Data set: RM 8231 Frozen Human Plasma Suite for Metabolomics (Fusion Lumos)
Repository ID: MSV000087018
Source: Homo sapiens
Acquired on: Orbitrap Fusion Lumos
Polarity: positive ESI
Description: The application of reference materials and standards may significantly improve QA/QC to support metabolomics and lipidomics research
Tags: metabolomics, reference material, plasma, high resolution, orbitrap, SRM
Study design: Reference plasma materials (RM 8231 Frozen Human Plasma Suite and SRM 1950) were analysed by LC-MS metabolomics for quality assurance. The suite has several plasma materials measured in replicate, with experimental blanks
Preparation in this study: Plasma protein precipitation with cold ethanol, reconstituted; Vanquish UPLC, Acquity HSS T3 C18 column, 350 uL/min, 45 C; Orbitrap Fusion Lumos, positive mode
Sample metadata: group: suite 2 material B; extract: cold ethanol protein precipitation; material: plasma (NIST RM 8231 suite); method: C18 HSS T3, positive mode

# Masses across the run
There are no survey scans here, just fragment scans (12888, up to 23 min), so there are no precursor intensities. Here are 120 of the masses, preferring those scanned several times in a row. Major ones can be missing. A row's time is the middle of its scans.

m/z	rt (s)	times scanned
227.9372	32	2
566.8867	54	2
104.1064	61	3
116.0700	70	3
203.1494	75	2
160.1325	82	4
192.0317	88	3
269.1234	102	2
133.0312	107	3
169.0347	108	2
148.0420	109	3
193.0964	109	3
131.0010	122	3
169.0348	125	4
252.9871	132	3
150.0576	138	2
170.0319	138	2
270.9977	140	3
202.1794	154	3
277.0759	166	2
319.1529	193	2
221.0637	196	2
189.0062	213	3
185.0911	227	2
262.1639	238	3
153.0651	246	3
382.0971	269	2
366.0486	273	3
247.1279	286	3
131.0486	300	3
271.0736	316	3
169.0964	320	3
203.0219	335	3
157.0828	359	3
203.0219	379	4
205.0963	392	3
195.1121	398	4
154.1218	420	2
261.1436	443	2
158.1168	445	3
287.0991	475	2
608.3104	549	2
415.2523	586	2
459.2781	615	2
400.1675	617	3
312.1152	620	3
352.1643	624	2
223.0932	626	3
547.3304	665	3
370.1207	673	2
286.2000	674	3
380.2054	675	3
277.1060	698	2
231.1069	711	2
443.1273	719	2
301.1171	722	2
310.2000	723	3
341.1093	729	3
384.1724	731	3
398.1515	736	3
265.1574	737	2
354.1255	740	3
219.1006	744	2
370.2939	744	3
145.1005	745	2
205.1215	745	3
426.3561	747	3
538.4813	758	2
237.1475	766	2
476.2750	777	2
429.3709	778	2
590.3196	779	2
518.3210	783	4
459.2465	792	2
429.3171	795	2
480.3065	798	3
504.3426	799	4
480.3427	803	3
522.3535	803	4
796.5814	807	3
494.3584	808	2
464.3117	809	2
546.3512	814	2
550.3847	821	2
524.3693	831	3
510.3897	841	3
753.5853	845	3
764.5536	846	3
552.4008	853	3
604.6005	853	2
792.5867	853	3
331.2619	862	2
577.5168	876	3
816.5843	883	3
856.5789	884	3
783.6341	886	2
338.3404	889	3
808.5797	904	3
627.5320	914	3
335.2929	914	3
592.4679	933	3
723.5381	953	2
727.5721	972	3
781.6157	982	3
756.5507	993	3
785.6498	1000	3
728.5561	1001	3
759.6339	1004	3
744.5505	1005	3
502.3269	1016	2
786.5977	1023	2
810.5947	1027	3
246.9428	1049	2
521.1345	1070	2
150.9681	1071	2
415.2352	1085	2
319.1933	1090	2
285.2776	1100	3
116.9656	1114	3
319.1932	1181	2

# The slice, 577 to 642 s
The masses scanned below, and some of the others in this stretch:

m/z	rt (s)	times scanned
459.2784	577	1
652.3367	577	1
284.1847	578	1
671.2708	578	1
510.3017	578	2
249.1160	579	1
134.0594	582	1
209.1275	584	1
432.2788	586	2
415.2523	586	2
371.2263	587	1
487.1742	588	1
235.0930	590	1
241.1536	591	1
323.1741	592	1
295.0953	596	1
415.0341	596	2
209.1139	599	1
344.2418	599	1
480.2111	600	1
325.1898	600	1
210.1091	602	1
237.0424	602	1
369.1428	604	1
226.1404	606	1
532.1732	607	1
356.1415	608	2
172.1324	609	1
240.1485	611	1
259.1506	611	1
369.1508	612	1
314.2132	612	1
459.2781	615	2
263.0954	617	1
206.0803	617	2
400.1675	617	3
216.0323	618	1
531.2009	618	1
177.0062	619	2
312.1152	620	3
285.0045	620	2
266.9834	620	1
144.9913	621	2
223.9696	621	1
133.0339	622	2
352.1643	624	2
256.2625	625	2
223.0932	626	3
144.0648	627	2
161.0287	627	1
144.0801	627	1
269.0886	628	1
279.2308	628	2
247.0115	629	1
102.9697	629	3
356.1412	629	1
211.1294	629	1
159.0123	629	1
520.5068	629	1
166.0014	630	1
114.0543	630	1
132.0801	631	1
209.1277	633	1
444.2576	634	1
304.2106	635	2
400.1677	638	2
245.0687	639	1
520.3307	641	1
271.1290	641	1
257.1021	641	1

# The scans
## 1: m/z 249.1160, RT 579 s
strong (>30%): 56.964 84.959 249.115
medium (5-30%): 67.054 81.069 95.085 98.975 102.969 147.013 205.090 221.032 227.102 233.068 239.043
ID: Small ions: 95.085 C7H11+, 81.069 C6H9+, 67.054 C5H7+.

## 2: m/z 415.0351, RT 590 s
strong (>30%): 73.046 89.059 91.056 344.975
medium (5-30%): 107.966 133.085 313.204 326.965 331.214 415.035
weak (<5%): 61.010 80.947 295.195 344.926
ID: Small ions: 133.085 C6H13O3+, 89.059 C4H9O2+.

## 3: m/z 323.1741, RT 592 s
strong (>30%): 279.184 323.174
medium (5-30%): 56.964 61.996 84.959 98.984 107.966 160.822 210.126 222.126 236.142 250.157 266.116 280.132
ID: Tentatively Apovincaminic acid, CCC12C=C(C(=O)O)n3c4c(c5ccccc53)CCN(CCC1)C42 (C20H22N2O2, [M+H]+). Likely class: Eburnan-type alkaloids.
Chance of each structure:
Apovincaminic acid, CCC12C=C(C(=O)O)n3c4c(c5ccccc53)CCN(CCC1)C42 as [M+H]+, p=66%
CCC12CCCN3CCc4c(n(c5ccccc45)C(O)(C(=O)O)C1)C32 as [M+H-H2O]+, p=3%
not listed, p=31%
Peak assignments:
210.126 C15H16N+ (C5H7NO2 lost)
222.126 C16H16N+ (C4H7NO2 lost)
236.142 C17H18N+ (C3H5NO2 lost)
250.157 C18H20N+ (C2H3NO2 lost)
266.116 C17H16NO2+ (C3H7N lost)
279.184 C19H23N2+ (CO2 lost)
323.174 C20H23N2O2+ (precursor)

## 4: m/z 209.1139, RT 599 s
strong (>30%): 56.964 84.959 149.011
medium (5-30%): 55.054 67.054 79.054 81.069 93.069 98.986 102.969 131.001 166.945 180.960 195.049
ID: Ion formula C10H18NaO3+; adduct and structure open. Some main peaks are unassigned, so the spectrum may be mixed.

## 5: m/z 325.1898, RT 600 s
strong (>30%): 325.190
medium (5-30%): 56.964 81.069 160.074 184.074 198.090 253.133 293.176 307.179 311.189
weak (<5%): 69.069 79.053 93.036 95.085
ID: Small ions: 95.085 C7H11+, 81.069 C6H9+, 79.053 C6H7+, 69.069 C5H9+.

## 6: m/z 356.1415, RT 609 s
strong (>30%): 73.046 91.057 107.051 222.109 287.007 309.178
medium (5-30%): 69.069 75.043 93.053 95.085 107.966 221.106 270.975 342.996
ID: Ion formula C19H22N3O2S+; adduct and structure open. A better scan would help confirm this.

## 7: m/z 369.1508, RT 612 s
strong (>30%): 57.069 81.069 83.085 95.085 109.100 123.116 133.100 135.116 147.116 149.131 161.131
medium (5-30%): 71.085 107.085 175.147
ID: Small ions: 161.131 C12H17+, 149.131 C11H17+, 147.116 C11H15+, 135.116 C10H15+, 133.100 C10H13+, 123.116 C9H15+, 109.100 C8H13+, 107.085 C8H11+, 95.085 C7H11+, 83.085 C6H11+, 81.069 C6H9+, 71.085 C5H11+, 57.069 C4H9+. Formula candidates: C16H26NaO8+ 0.30.

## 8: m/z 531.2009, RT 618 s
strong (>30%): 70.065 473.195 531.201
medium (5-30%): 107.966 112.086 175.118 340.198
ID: Small ions: 112.086 C5H10N3+, 70.065 C4H8N+.

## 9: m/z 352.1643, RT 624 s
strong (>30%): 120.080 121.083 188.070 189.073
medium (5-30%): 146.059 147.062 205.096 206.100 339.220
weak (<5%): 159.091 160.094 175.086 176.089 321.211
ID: [M+H]+ of C20H21N3O3; probably H-phe-trp-oh, NC(Cc1ccccc1)C(=O)NC(Cc1c[nH]c2ccccc12)C(=O)O or a near isomer. Likely class: Carboxylic acids and derivatives.
Peak assignments:
120.080 C8H10N+
146.059 C9H8NO+
188.070 C11H10NO2+ (C9H12N2O lost)
205.096 C11H13N2O2+ (C9H9NO lost)

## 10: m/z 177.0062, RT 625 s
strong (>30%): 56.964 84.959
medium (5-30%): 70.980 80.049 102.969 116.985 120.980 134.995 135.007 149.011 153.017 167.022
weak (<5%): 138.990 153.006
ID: Probably not a sample metabolite as such: calcium adduct ion, CaC4H9O5+.

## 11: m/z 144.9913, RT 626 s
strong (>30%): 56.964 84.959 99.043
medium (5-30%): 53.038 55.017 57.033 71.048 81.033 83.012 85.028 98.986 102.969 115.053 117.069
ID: Small ions: 83.012 C4H3O2+.

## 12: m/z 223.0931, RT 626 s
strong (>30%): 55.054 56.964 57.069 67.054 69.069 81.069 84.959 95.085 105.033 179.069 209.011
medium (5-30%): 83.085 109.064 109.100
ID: Best ion formula, uncertain: C10H16NaO4+. A better scan would help confirm this.
Peak assignments:
55.054 C4H7+ (C6H9NaO4 lost)
57.069 C4H9+ (C6H7NaO4 lost)
67.054 C5H7+ (C5H9NaO4 lost)
69.069 C5H9+ (C5H7NaO4 lost)
81.069 C6H9+ (C4H7NaO4 lost)
83.085 C6H11+ (C4H5NaO4 lost)
95.085 C7H11+ (C3H5NaO4 lost)
105.033 C7H5O+
109.064 C7H9O+ (C3H7NaO3 lost)
109.100 C8H13+ (C2H3NaO4 lost)

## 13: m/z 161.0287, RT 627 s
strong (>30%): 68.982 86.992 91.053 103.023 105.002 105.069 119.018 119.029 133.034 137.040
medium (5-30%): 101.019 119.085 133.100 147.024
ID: Losses from the precursor: CO to 133.034, C2H2O to 119.018.

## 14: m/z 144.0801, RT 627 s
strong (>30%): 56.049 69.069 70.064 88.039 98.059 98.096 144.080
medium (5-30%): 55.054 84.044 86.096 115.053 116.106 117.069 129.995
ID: Ion formula C10H10N+; adduct and structure open. A better scan would help confirm this.

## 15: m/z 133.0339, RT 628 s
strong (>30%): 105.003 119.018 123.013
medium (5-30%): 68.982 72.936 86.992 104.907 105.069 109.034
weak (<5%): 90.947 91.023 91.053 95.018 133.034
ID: Probably not a sample metabolite as such: magnesium adduct ion, MgC3H9O4+.

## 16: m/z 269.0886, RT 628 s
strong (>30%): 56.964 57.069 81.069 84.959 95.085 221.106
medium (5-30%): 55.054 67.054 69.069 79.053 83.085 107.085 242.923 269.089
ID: Small ions: 107.085 C8H11+, 95.085 C7H11+, 83.085 C6H11+, 81.069 C6H9+, 79.053 C6H7+, 69.069 C5H9+, 67.054 C5H7+, 57.069 C4H9+, 55.054 C4H7+.

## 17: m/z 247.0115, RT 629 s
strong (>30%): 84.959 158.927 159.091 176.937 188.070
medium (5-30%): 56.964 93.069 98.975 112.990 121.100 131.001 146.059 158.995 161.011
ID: Probably not a sample metabolite as such: calcium adduct ion, CaC8H10NO4Na+.

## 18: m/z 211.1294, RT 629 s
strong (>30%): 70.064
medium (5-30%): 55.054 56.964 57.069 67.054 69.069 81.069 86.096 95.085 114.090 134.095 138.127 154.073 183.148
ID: Small ions: 138.127 C9H16N+, 134.095 C9H12N+, 86.096 C5H12N+, 69.069 C5H9+, 57.069 C4H9+, 55.054 C4H7+.

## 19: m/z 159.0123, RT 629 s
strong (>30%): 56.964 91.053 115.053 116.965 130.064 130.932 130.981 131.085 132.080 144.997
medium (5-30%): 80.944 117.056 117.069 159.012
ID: Losses from the precursor: C2H4 to 130.981, C3H6 to 116.965.

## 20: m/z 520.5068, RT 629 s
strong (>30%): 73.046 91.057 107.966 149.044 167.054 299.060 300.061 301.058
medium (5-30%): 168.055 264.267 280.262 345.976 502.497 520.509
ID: Unassigned.

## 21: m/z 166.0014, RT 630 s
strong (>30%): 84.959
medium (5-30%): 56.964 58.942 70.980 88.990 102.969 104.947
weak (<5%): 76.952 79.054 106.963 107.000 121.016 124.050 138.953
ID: Likely inorganic or metal-containing ion.

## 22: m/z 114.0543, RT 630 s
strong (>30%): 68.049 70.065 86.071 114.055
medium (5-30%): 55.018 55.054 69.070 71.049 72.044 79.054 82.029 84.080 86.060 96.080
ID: C5H8NO2+; most likely C5H7NO2 as [M+H]+. No structure assigned.
Peak assignments:
55.018 C3H3O+ (C2H5NO lost)
55.054 C4H7+ (CHNO2 lost)
68.049 C4H6N+ (CH2O2 lost)
70.065 C4H8N+ (CO2 lost)
71.049 C4H7O+ (HNCO lost)
72.044 C3H6NO+ (C2H2O lost)
82.029 C4H4NO+ (CH4O lost)
86.060 C4H8NO+ (CO lost)
114.055 C5H8NO2+ (precursor)

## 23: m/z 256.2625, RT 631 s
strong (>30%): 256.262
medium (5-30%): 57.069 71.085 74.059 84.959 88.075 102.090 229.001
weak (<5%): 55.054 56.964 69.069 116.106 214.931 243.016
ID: [M+H]+ of C16H33NO; probably Palmitamide, CCCCCCCCCCCCCCCC(N)=O or a near isomer. Likely class: Fatty Acyls.
Chance of each structure for C16H33NO [M+H]+:
Palmitamide, CCCCCCCCCCCCCCCC(N)=O, p=44%
not listed, p=56%
Peak assignments:
55.054 C4H7+
57.069 C4H9+ (C12H25NO lost)
69.069 C5H9+ (C11H25NO lost)
71.085 C5H11+ (C11H23NO lost)
74.059 C3H8NO+ (C13H26 lost)
88.075 C4H10NO+ (C12H24 lost)
102.090 C5H12NO+ (C11H22 lost)
116.106 C6H14NO+ (C10H20 lost)
256.262 C16H34NO+ (precursor)

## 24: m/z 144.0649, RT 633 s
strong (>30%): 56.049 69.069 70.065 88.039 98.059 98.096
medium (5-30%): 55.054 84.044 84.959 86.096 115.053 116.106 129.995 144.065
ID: Ion formula C6H10NO3+; adduct and structure open.
Peak assignments:
55.054 C4H7+ (C2H3NO3 lost)
56.049 C3H6N+ (C3H4O3 lost)
69.069 C5H9+ (CHNO3 lost)
70.065 C4H8N+ (C2H2O3 lost)
84.044 C4H6NO+ (C2H4O2 lost)
88.039 C3H6NO2+ (C3H4O lost)
98.059 C5H8NO+ (CH2O2 lost)
144.065 C6H10NO3+ (precursor)

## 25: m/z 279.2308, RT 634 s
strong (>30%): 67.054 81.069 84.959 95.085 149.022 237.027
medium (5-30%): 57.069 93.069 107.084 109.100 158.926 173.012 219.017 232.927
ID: Best ion formula, uncertain: C18H31O2+. Some main peaks are unassigned, so the spectrum may be mixed.

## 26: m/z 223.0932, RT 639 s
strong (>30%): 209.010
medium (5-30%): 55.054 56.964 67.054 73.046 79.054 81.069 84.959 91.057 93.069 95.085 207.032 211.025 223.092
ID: C10H16NaO4+; most likely C10H16O4 as [M+Na]+. No structure assigned. Some main peaks are unassigned, so the spectrum may be mixed.

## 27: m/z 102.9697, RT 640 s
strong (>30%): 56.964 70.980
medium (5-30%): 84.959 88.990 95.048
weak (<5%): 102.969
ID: Probably not a sample metabolite as such: calcium adduct ion, CaCH3O3+.

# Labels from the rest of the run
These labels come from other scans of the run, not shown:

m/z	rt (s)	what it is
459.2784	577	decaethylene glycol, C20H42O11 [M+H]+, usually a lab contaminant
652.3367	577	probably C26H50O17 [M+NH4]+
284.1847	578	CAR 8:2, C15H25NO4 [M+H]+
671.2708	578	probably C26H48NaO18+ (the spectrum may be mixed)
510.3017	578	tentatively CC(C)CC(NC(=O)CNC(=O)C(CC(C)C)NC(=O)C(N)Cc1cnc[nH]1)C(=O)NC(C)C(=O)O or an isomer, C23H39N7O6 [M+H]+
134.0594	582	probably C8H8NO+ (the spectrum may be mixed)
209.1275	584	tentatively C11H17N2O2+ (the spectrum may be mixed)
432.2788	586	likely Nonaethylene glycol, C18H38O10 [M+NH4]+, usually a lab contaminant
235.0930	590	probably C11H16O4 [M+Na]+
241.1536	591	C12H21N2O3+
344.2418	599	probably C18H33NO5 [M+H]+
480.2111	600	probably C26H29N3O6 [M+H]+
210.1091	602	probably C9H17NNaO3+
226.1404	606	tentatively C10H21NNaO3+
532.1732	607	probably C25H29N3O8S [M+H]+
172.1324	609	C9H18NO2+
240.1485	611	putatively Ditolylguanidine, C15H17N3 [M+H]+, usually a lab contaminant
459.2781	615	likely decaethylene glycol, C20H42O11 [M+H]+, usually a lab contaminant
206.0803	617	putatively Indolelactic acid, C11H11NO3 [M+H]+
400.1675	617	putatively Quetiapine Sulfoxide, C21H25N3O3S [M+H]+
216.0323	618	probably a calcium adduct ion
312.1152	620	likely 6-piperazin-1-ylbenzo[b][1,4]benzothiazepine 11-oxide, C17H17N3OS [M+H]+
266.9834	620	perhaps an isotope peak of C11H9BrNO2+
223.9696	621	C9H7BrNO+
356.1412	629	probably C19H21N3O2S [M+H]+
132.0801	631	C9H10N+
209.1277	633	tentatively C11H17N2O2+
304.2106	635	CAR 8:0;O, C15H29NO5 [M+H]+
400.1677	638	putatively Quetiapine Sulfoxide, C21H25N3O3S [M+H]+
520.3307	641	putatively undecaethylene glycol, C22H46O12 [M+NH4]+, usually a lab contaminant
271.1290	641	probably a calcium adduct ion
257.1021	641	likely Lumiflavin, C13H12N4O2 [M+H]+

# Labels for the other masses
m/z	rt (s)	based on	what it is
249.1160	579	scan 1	not assigned
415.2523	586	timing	probably [M+H]+ of the molecule that gives 432.2788 (likely Nonaethylene glycol), usually a lab contaminant
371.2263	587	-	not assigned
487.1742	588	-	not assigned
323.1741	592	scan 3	tentatively Apovincaminic acid, C20H22N2O2 [M+H]+
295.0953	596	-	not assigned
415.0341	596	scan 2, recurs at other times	not assigned (perhaps background, or a peak's tail)
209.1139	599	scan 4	probably C10H18NaO3+ (the spectrum may be mixed)
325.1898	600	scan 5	not assigned
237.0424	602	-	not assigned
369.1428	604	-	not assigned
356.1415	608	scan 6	probably C19H22N3O2S+
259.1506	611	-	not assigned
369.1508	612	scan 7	not assigned
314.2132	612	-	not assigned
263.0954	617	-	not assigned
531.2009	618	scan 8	not assigned
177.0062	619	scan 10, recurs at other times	probably a calcium adduct ion (perhaps background, or a peak's tail)
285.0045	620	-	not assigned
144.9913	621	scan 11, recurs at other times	not assigned (perhaps background, or a peak's tail)
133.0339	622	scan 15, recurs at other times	probably a magnesium adduct ion (perhaps background, or a peak's tail)
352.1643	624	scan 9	likely H-phe-trp-oh or an isomer, C20H21N3O3 [M+H]+
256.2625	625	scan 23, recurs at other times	likely Palmitamide or an isomer, C16H33NO [M+H]+, usually a lab contaminant (perhaps background, or a peak's tail)
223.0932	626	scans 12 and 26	probably C10H16O4 [M+Na]+ (the spectrum may be mixed)
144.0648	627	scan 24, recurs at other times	C6H10NO3+ (perhaps background, or a peak's tail)
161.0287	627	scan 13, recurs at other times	not assigned (perhaps background, or a peak's tail)
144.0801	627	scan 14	probably C10H10N+
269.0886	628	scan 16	not assigned
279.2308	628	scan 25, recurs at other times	tentatively C18H31O2+ (the spectrum may be mixed) (perhaps background, or a peak's tail)
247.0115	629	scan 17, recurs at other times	probably a calcium adduct ion (perhaps background, or a peak's tail)
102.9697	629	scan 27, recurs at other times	probably a calcium adduct ion (perhaps background, or a peak's tail)
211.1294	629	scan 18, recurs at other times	not assigned (perhaps background, or a peak's tail)
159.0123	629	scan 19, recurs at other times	not assigned (perhaps background, or a peak's tail)
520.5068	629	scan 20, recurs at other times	not assigned (perhaps background, or a peak's tail)
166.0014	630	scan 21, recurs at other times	probably an inorganic or metal-containing ion (perhaps background, or a peak's tail)
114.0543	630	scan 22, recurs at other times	probably C5H7NO2 [M+H]+ (perhaps background, or a peak's tail)
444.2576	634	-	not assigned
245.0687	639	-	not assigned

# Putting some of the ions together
- At 586 s, 2 masses probably come from one molecule, likely Nonaethylene glycol (C18H38O10), usually a lab contaminant: 432.2788 [M+NH4]+ and 415.2523 [M+H]+.